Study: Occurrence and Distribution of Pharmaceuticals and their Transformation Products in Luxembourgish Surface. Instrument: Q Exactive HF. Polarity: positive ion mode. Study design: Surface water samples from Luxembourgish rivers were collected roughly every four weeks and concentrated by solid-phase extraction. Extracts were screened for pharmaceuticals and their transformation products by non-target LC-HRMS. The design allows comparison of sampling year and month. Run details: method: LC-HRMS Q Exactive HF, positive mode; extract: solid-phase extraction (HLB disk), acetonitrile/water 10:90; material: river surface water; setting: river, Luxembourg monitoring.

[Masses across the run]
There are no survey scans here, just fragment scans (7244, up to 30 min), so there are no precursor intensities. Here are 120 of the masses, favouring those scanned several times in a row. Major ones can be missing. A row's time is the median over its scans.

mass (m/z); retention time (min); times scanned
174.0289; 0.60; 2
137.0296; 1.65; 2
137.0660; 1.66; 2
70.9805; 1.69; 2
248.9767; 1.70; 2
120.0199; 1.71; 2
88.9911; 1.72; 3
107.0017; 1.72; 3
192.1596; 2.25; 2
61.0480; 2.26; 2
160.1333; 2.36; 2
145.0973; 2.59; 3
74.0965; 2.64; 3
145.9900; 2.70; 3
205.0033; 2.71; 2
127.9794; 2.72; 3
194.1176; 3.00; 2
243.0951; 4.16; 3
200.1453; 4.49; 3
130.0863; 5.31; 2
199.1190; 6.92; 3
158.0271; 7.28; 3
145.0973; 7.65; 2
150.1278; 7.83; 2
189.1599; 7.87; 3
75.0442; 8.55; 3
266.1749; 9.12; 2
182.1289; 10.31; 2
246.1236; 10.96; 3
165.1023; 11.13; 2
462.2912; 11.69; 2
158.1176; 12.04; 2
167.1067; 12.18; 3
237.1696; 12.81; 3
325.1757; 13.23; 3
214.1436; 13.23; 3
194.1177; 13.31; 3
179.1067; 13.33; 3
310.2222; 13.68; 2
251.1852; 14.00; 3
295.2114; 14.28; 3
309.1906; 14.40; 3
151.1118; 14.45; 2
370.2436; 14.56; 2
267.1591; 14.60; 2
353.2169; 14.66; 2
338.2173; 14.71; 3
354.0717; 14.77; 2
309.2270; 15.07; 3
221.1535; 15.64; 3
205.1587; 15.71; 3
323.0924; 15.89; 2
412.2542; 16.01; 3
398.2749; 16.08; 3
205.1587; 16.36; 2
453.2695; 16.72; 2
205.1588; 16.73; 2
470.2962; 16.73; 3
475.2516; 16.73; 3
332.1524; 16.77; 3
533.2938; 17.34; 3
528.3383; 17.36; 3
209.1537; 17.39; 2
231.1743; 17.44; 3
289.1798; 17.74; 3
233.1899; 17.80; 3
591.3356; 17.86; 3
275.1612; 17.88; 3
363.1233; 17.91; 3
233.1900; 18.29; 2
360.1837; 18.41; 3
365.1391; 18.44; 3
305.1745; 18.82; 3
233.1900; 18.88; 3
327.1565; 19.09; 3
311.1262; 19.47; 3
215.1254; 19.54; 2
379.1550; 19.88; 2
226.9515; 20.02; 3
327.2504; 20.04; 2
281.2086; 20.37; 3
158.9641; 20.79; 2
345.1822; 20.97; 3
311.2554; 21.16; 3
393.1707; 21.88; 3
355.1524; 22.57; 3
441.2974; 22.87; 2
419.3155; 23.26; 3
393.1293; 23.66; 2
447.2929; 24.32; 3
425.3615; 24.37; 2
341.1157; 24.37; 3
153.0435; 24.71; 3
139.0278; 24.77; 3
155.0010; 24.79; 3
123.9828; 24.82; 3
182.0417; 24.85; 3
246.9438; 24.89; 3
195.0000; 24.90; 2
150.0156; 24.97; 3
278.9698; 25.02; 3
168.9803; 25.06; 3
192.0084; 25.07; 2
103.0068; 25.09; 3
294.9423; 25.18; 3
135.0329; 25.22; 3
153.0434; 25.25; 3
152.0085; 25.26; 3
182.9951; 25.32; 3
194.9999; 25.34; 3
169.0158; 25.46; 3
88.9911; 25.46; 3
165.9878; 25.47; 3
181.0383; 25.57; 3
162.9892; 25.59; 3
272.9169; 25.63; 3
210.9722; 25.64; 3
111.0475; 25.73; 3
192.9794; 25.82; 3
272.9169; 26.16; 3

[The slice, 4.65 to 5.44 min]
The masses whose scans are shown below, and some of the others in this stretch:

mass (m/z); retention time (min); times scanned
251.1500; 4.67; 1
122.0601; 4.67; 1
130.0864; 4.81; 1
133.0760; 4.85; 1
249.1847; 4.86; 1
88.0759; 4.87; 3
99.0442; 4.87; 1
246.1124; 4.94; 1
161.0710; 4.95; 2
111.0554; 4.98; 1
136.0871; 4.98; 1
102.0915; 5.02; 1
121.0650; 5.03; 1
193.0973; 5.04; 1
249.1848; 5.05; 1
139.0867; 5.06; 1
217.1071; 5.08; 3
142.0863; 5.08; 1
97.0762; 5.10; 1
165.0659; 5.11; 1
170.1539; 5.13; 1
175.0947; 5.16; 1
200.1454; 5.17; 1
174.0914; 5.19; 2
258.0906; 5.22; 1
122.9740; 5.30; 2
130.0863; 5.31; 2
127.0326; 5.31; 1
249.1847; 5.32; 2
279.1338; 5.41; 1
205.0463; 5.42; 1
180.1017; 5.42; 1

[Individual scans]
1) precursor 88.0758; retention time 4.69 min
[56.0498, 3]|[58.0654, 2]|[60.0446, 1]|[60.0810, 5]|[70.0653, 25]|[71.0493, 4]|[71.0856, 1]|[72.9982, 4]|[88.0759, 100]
Likely formula C4H9NO ([M+H]+, ion C4H10NO+).
Peak formulas, by exact mass:
- 56.0498 C3H6N+ loss of CH4O
- 58.0654 C3H8N+ loss of CH2O
- 60.0446 C2H6NO+ loss of C2H4
- 60.0810 C3H10N+ loss of CO
- 70.0653 C4H8N+ loss of H2O
- 71.0493 C4H7O+ loss of NH3
- 88.0759 precursor
Chance of each structure for C4H9NO [M+H]+:
- 0.07 3-iminobutan-2-ol, CC(=N)C(C)O
- 0.07 4-iminobutan-2-ol, CC(O)CC=N
- 0.05 4-iminobutan-1-ol, N=CCCCO
- 0.81 something else

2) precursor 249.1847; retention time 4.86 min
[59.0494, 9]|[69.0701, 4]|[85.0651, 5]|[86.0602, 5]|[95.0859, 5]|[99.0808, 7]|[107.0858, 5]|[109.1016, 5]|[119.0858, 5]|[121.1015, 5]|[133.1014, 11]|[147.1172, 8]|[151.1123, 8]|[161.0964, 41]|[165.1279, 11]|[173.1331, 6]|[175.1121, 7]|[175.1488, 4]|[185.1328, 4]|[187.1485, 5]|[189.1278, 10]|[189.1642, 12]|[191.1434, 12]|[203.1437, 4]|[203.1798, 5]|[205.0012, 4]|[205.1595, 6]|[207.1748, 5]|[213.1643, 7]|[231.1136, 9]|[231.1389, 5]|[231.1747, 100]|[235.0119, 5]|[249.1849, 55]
Ion formula C16H25O2+; adduct and structure open.
Peak formulas, by exact mass:
- 59.0494 C3H7O+
- 69.0701 C5H9+
- 85.0651 C5H9O+
- 95.0859 C7H11+
- 99.0808 C6H11O+
- 107.0858 C8H11+
- 109.1016 C8H13+
- 119.0858 C9H11+
- 121.1015 C9H13+
- 133.1014 C10H13+
- 147.1172 C11H15+
- 151.1123 C10H15O+ loss of C6H10O
- 161.0964 C11H13O+ loss of C5H12O
- 165.1279 C11H17O+ loss of C5H8O
- 173.1331 C13H17+ loss of C3H8O2
- 175.1121 C12H15O+ loss of C4H10O
- 175.1488 C13H19+ loss of C3H6O2
- 185.1328 C14H17+
- 187.1485 C14H19+ loss of C2H6O2
- 189.1278 C13H17O+ loss of C3H8O
- 189.1642 C14H21+ loss of C2H4O2
- 191.1434 C13H19O+ loss of C3H6O
- 203.1437 C14H19O+ loss of C2H6O
- 203.1798 C15H23+ loss of CH2O2
- 205.1595 C14H21O+ loss of C2H4O
- 207.1748 C14H23O+ loss of C2H2O
- 213.1643 C16H21+ loss of 2 H2O
- 231.1747 C16H23O+ loss of H2O
- 249.1849 precursor

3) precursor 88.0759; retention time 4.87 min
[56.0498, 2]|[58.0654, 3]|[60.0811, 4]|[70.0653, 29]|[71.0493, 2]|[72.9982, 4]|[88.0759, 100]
Ion formula C4H10NO+; adduct and structure open.
Peak formulas, by exact mass:
- 56.0498 C3H6N+ loss of CH4O
- 58.0654 C3H8N+ loss of CH2O
- 60.0811 C3H10N+ loss of CO
- 70.0653 C4H8N+ loss of H2O
- 71.0493 C4H7O+ loss of NH3
- 88.0759 precursor

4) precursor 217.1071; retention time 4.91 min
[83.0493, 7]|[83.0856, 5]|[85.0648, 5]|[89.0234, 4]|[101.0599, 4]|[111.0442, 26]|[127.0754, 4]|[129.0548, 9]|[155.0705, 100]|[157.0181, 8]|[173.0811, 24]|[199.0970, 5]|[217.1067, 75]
Ion formula C10H17O5+; adduct and structure open.
Peak formulas, by exact mass:
- 83.0493 C5H7O+
- 83.0856 C6H11+
- 85.0648 C5H9O+
- 89.0234 C3H5O3+
- 101.0599 C5H9O2+
- 111.0442 C6H7O2+
- 127.0754 C7H11O2+ loss of C3H6O3
- 129.0548 C6H9O3+ loss of C4H8O2
- 155.0705 C8H11O3+ loss of C2H6O2
- 173.0811 C8H13O4+ loss of C2H4O
- 199.0970 C10H15O4+ loss of H2O
- 217.1067 precursor

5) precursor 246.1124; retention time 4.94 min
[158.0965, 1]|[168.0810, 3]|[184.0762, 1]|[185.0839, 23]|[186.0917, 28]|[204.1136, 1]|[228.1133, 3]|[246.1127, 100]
Ion formula C14H16NO3+; adduct and structure open.
Peak formulas, by exact mass:
- 158.0965 C11H12N+ loss of C3H4O3
- 168.0810 C12H10N+ loss of C2H6O3
- 184.0762 C12H10NO+ loss of C2H6O2
- 185.0839 C12H11NO+•
- 186.0917 C12H12NO+ loss of C2H4O2
- 246.1127 precursor

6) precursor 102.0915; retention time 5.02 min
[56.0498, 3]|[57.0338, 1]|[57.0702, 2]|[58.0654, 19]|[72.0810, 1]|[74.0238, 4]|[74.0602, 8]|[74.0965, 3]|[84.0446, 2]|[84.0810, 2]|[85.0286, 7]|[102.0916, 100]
Ion formula C5H12NO+; adduct and structure open.
Peak formulas, by exact mass:
- 56.0498 C3H6N+ loss of C2H6O
- 57.0338 C3H5O+ loss of C2H7N
- 57.0702 C4H9+ loss of CH3NO
- 58.0654 C3H8N+ loss of C2H4O
- 72.0810 C4H10N+ loss of CH2O
- 74.0602 C3H8NO+ loss of C2H4
- 74.0965 C4H12N+ loss of CO
- 84.0810 C5H10N+ loss of H2O
- 102.0916 precursor

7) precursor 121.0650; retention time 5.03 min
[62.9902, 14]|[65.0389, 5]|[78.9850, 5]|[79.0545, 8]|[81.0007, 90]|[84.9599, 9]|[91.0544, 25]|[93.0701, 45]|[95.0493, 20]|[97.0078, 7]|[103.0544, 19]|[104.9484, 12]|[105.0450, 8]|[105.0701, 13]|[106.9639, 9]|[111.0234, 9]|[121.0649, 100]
Ion formula C8H9O+; adduct and structure open.

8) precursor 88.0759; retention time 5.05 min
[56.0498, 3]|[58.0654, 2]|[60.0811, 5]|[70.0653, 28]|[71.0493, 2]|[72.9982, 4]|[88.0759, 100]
Ion formula C4H10NO+; adduct and structure open.
Peak formulas, by exact mass:
- 56.0498 C3H6N+ loss of CH4O
- 58.0654 C3H8N+ loss of CH2O
- 60.0811 C3H10N+ loss of CO
- 70.0653 C4H8N+ loss of H2O
- 71.0493 C4H7O+ loss of NH3
- 88.0759 precursor

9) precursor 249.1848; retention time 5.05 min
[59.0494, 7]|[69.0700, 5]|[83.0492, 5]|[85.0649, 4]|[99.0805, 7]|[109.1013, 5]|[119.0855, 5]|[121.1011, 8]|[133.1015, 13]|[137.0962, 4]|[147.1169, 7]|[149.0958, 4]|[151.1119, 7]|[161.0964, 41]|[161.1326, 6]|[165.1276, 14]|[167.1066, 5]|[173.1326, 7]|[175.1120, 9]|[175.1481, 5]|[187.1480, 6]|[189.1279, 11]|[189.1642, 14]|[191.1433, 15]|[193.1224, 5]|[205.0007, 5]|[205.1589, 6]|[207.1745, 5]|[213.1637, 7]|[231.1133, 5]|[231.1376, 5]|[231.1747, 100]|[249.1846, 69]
Likely formula C16H24O2 ([M+H]+, ion C16H25O2+).
Peak formulas, by exact mass:
- 59.0494 C3H7O+
- 69.0700 C5H9+
- 83.0492 C5H7O+
- 85.0649 C5H9O+
- 99.0805 C6H11O+
- 109.1013 C8H13+
- 119.0855 C9H11+
- 121.1011 C9H13+
- 133.1015 C10H13+
- 137.0962 C9H13O+
- 147.1169 C11H15+
- 149.0958 C10H13O+
- 151.1119 C10H15O+ loss of C6H10O
- 161.0964 C11H13O+ loss of C5H12O
- 161.1326 C12H17+ loss of C4H8O2
- 165.1276 C11H17O+ loss of C5H8O
- 167.1066 C10H15O2+ loss of C6H10
- 173.1326 C13H17+ loss of C3H8O2
- 175.1120 C12H15O+ loss of C4H10O
- 175.1481 C13H19+ loss of C3H6O2
- 187.1480 C14H19+ loss of C2H6O2
- 189.1279 C13H17O+ loss of C3H8O
- 189.1642 C14H21+ loss of C2H4O2
- 191.1433 C13H19O+ loss of C3H6O
- 193.1224 C12H17O2+ loss of C4H8
- 205.1589 C14H21O+ loss of C2H4O
- 207.1745 C14H23O+ loss of C2H2O
- 213.1637 C16H21+ loss of 2 H2O
- 231.1747 C16H23O+ loss of H2O
- 249.1846 precursor

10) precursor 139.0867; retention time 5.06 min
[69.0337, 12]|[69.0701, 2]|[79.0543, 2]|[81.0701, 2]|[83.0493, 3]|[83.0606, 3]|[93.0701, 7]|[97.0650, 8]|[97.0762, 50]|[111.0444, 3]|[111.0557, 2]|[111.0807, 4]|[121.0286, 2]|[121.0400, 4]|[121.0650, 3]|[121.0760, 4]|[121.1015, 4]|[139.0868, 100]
Ion formula C7H11N2O+; adduct and structure open.
Peak formulas, by exact mass:
- 69.0337 C4H5O+ loss of C3H6N2
- 69.0701 C5H9+ loss of C2H2N2O
- 79.0543 C6H7+ loss of CH4N2O
- 81.0701 C6H9+ loss of CH2N2O
- 83.0493 C5H7O+ loss of C2H4N2
- 83.0606 C4H7N2+ loss of C3H4O
- 97.0650 C6H9O+ loss of CH2N2
- 97.0762 C5H9N2+ loss of C2H2O
- 111.0557 C5H7N2O+ loss of C2H4
- 121.0760 C7H9N2+ loss of H2O
- 139.0868 precursor

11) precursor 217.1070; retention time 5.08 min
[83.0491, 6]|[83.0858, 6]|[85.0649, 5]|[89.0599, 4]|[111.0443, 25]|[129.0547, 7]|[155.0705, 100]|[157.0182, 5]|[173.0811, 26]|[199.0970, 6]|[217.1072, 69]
Ion formula C10H17O5+; adduct and structure open.
Peak formulas, by exact mass:
- 83.0491 C5H7O+
- 83.0858 C6H11+
- 85.0649 C5H9O+
- 89.0599 C4H9O2+
- 111.0443 C6H7O2+
- 129.0547 C6H9O3+ loss of C4H8O2
- 155.0705 C8H11O3+ loss of C2H6O2
- 173.0811 C8H13O4+ loss of C2H4O
- 199.0970 C10H15O4+ loss of H2O
- 217.1072 precursor

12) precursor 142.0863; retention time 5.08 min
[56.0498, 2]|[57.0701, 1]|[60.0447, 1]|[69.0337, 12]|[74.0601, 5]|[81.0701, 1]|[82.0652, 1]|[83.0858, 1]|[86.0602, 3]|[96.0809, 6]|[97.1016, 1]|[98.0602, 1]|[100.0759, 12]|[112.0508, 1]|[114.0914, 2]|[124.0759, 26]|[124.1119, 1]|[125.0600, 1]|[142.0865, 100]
Ion formula C7H12NO2+; adduct and structure open.
Peak formulas, by exact mass:
- 56.0498 C3H6N+ loss of C4H6O2
- 57.0701 C4H9+ loss of C3H3NO2
- 60.0447 C2H6NO+ loss of C5H6O
- 69.0337 C4H5O+ loss of C3H7NO
- 74.0601 C3H8NO+ loss of C4H4O
- 81.0701 C6H9+ loss of CH3NO2
- 82.0652 C5H8N+ loss of C2H4O2
- 83.0858 C6H11+ loss of CHNO2
- 86.0602 C4H8NO+ loss of C3H4O
- 96.0809 C6H10N+ loss of CH2O2
- 98.0602 C5H8NO+ loss of C2H4O
- 100.0759 C5H10NO+ loss of C2H2O
- 114.0914 C6H12NO+ loss of CO
- 124.0759 C7H10NO+ loss of H2O
- 125.0600 C7H9O2+ loss of NH3
- 142.0865 precursor
Chance of each structure for C7H11NO2 [M+H]+:
- 0.33 1-(2-oxopropyl)pyrrolidin-2-one, CC(=O)CN1CCCC1=O
- 0.67 something else

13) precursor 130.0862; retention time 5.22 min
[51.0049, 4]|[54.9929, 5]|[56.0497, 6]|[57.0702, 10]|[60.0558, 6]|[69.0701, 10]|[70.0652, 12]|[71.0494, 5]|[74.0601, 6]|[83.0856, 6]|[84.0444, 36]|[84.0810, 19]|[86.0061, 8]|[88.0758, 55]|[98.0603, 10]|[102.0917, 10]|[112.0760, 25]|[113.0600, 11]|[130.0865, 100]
Ion formula C6H12NO2+; adduct and structure open.
Peak formulas, by exact mass:
- 56.0497 C3H6N+ loss of C3H6O2
- 57.0702 C4H9+ loss of C2H3NO2
- 69.0701 C5H9+ loss of CH3NO2
- 70.0652 C4H8N+ loss of C2H4O2
- 71.0494 C4H7O+ loss of C2H5NO
- 74.0601 C3H8NO+ loss of C3H4O
- 84.0444 C4H6NO+ loss of C2H6O
- 84.0810 C5H10N+ loss of CH2O2
- 88.0758 C4H10NO+ loss of C2H2O
- 98.0603 C5H8NO+ loss of CH4O
- 102.0917 C5H12NO+ loss of CO
- 112.0760 C6H10NO+ loss of H2O
- 113.0600 C6H9O2+ loss of NH3
- 130.0865 precursor

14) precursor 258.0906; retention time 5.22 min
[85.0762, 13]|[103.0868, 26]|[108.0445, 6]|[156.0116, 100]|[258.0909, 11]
Likely formula C10H15N3O3S ([M+H]+, ion C10H16N3O3S+). Class: Benzene and substituted derivatives.
Peak formulas, by exact mass:
- 85.0762 C4H9N2+
- 103.0868 C4H11N2O+
- 108.0445 C6H6NO+
- 156.0116 C6H6NO2S+
- 258.0909 precursor

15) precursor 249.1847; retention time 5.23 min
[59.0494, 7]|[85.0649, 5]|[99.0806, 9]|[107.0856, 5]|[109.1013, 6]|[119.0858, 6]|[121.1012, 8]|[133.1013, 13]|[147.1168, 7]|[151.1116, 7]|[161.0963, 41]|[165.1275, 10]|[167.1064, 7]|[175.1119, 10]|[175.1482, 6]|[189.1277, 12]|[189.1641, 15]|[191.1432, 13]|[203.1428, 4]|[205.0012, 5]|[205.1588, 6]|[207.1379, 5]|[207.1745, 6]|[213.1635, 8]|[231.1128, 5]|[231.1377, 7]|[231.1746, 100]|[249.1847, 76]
Likely formula C16H24O2 ([M+H]+, ion C16H25O2+).
Peak formulas, by exact mass:
- 59.0494 C3H7O+
- 85.0649 C5H9O+
- 99.0806 C6H11O+
- 107.0856 C8H11+
- 109.1013 C8H13+
- 119.0858 C9H11+
- 121.1012 C9H13+
- 133.1013 C10H13+
- 147.1168 C11H15+
- 151.1116 C10H15O+ loss of C6H10O
- 161.0963 C11H13O+ loss of C5H12O
- 165.1275 C11H17O+ loss of C5H8O
- 167.1064 C10H15O2+ loss of C6H10
- 175.1119 C12H15O+ loss of C4H10O
- 175.1482 C13H19+ loss of C3H6O2
- 189.1277 C13H17O+ loss of C3H8O
- 189.1641 C14H21+ loss of C2H4O2
- 191.1432 C13H19O+ loss of C3H6O
- 203.1428 C14H19O+ loss of C2H6O
- 205.1588 C14H21O+ loss of C2H4O
- 207.1379 C13H19O2+ loss of C3H6
- 207.1745 C14H23O+ loss of C2H2O
- 213.1635 C16H21+ loss of 2 H2O
- 231.1746 C16H23O+ loss of H2O
- 249.1847 precursor

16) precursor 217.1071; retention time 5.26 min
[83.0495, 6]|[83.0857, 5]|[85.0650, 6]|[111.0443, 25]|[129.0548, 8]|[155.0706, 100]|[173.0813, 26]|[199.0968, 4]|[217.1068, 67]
Ion formula C10H17O5+; adduct and structure open.
Peak formulas, by exact mass:
- 83.0495 C5H7O+
- 83.0857 C6H11+
- 85.0650 C5H9O+
- 111.0443 C6H7O2+
- 129.0548 C6H9O3+ loss of C4H8O2
- 155.0706 C8H11O3+ loss of C2H6O2
- 173.0813 C8H13O4+ loss of C2H4O
- 199.0968 C10H15O4+ loss of H2O
- 217.1068 precursor

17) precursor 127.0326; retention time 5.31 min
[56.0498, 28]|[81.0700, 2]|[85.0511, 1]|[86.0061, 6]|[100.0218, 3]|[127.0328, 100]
Ion formula C5H7N2S+; adduct and structure open.
Peak formulas, by exact mass:
- 56.0498 C3H6N+ loss of C2HNS
- 86.0061 C3H4NS+ loss of C2H3N
- 100.0218 C4H6NS+ loss of HCN
- 127.0328 precursor

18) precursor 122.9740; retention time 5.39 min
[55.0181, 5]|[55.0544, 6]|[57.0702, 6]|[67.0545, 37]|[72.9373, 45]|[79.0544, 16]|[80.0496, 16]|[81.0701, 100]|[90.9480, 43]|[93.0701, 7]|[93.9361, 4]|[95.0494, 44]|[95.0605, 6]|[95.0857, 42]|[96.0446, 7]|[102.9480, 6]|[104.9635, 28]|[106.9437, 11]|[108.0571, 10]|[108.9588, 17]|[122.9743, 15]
Precursor loses H2O to 104.9635, CH4O to 90.9480.

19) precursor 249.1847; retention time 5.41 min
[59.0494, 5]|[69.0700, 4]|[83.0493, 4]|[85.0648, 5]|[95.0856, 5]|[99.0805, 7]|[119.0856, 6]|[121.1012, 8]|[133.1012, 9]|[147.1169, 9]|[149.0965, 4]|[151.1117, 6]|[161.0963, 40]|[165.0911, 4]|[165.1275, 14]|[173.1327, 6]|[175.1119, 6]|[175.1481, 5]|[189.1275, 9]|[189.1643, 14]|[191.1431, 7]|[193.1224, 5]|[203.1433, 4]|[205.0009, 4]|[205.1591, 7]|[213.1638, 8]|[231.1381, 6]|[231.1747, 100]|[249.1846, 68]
Likely formula C16H24O2 ([M+H]+, ion C16H25O2+).
Peak formulas, by exact mass:
- 59.0494 C3H7O+
- 69.0700 C5H9+
- 83.0493 C5H7O+
- 85.0648 C5H9O+
- 95.0856 C7H11+
- 99.0805 C6H11O+
- 119.0856 C9H11+
- 121.1012 C9H13+
- 133.1012 C10H13+
- 147.1169 C11H15+
- 149.0965 C10H13O+
- 151.1117 C10H15O+ loss of C6H10O
- 161.0963 C11H13O+ loss of C5H12O
- 165.0911 C10H13O2+ loss of C6H12
- 165.1275 C11H17O+ loss of C5H8O
- 173.1327 C13H17+ loss of C3H8O2
- 175.1119 C12H15O+ loss of C4H10O
- 175.1481 C13H19+ loss of C3H6O2
- 189.1275 C13H17O+ loss of C3H8O
- 189.1643 C14H21+ loss of C2H4O2
- 191.1431 C13H19O+ loss of C3H6O
- 193.1224 C12H17O2+ loss of C4H8
- 203.1433 C14H19O+ loss of C2H6O
- 205.1591 C14H21O+ loss of C2H4O
- 213.1638 C16H21+ loss of 2 H2O
- 231.1747 C16H23O+ loss of H2O
- 249.1846 precursor

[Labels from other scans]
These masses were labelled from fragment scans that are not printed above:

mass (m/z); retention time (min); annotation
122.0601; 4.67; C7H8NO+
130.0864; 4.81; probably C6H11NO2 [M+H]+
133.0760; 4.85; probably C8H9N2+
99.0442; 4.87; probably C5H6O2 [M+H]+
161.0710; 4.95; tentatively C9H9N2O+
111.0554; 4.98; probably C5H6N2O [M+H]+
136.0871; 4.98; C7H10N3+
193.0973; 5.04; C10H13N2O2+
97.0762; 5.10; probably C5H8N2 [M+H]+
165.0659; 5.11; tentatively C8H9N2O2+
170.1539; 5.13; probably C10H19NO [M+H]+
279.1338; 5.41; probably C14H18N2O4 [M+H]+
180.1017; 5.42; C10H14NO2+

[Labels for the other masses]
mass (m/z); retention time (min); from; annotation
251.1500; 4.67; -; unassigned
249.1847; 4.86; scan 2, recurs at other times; C16H25O2+ (perhaps background, or a peak's tail)
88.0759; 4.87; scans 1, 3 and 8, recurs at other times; probably C4H9NO [M+H]+ (perhaps background, or a peak's tail)
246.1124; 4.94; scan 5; C14H16NO3+
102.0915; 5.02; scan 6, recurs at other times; C5H12NO+ (perhaps background, or a peak's tail)
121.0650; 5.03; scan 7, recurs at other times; probably C8H9O+ (perhaps background, or a peak's tail)
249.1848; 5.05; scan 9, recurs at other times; probably C16H24O2 [M+H]+ (perhaps background, or a peak's tail)
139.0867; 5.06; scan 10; C7H11N2O+
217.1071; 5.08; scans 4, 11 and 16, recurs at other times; C10H17O5+ (perhaps background, or a peak's tail)
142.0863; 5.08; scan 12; C7H12NO2+
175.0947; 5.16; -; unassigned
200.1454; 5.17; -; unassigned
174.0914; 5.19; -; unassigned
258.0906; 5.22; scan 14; probably C10H15N3O3S [M+H]+
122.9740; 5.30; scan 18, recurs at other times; unassigned (perhaps background, or a peak's tail)
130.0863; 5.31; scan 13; C6H12NO2+
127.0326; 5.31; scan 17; C5H7N2S+
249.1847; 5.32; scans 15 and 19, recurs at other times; probably C16H24O2 [M+H]+ (perhaps background, or a peak's tail)
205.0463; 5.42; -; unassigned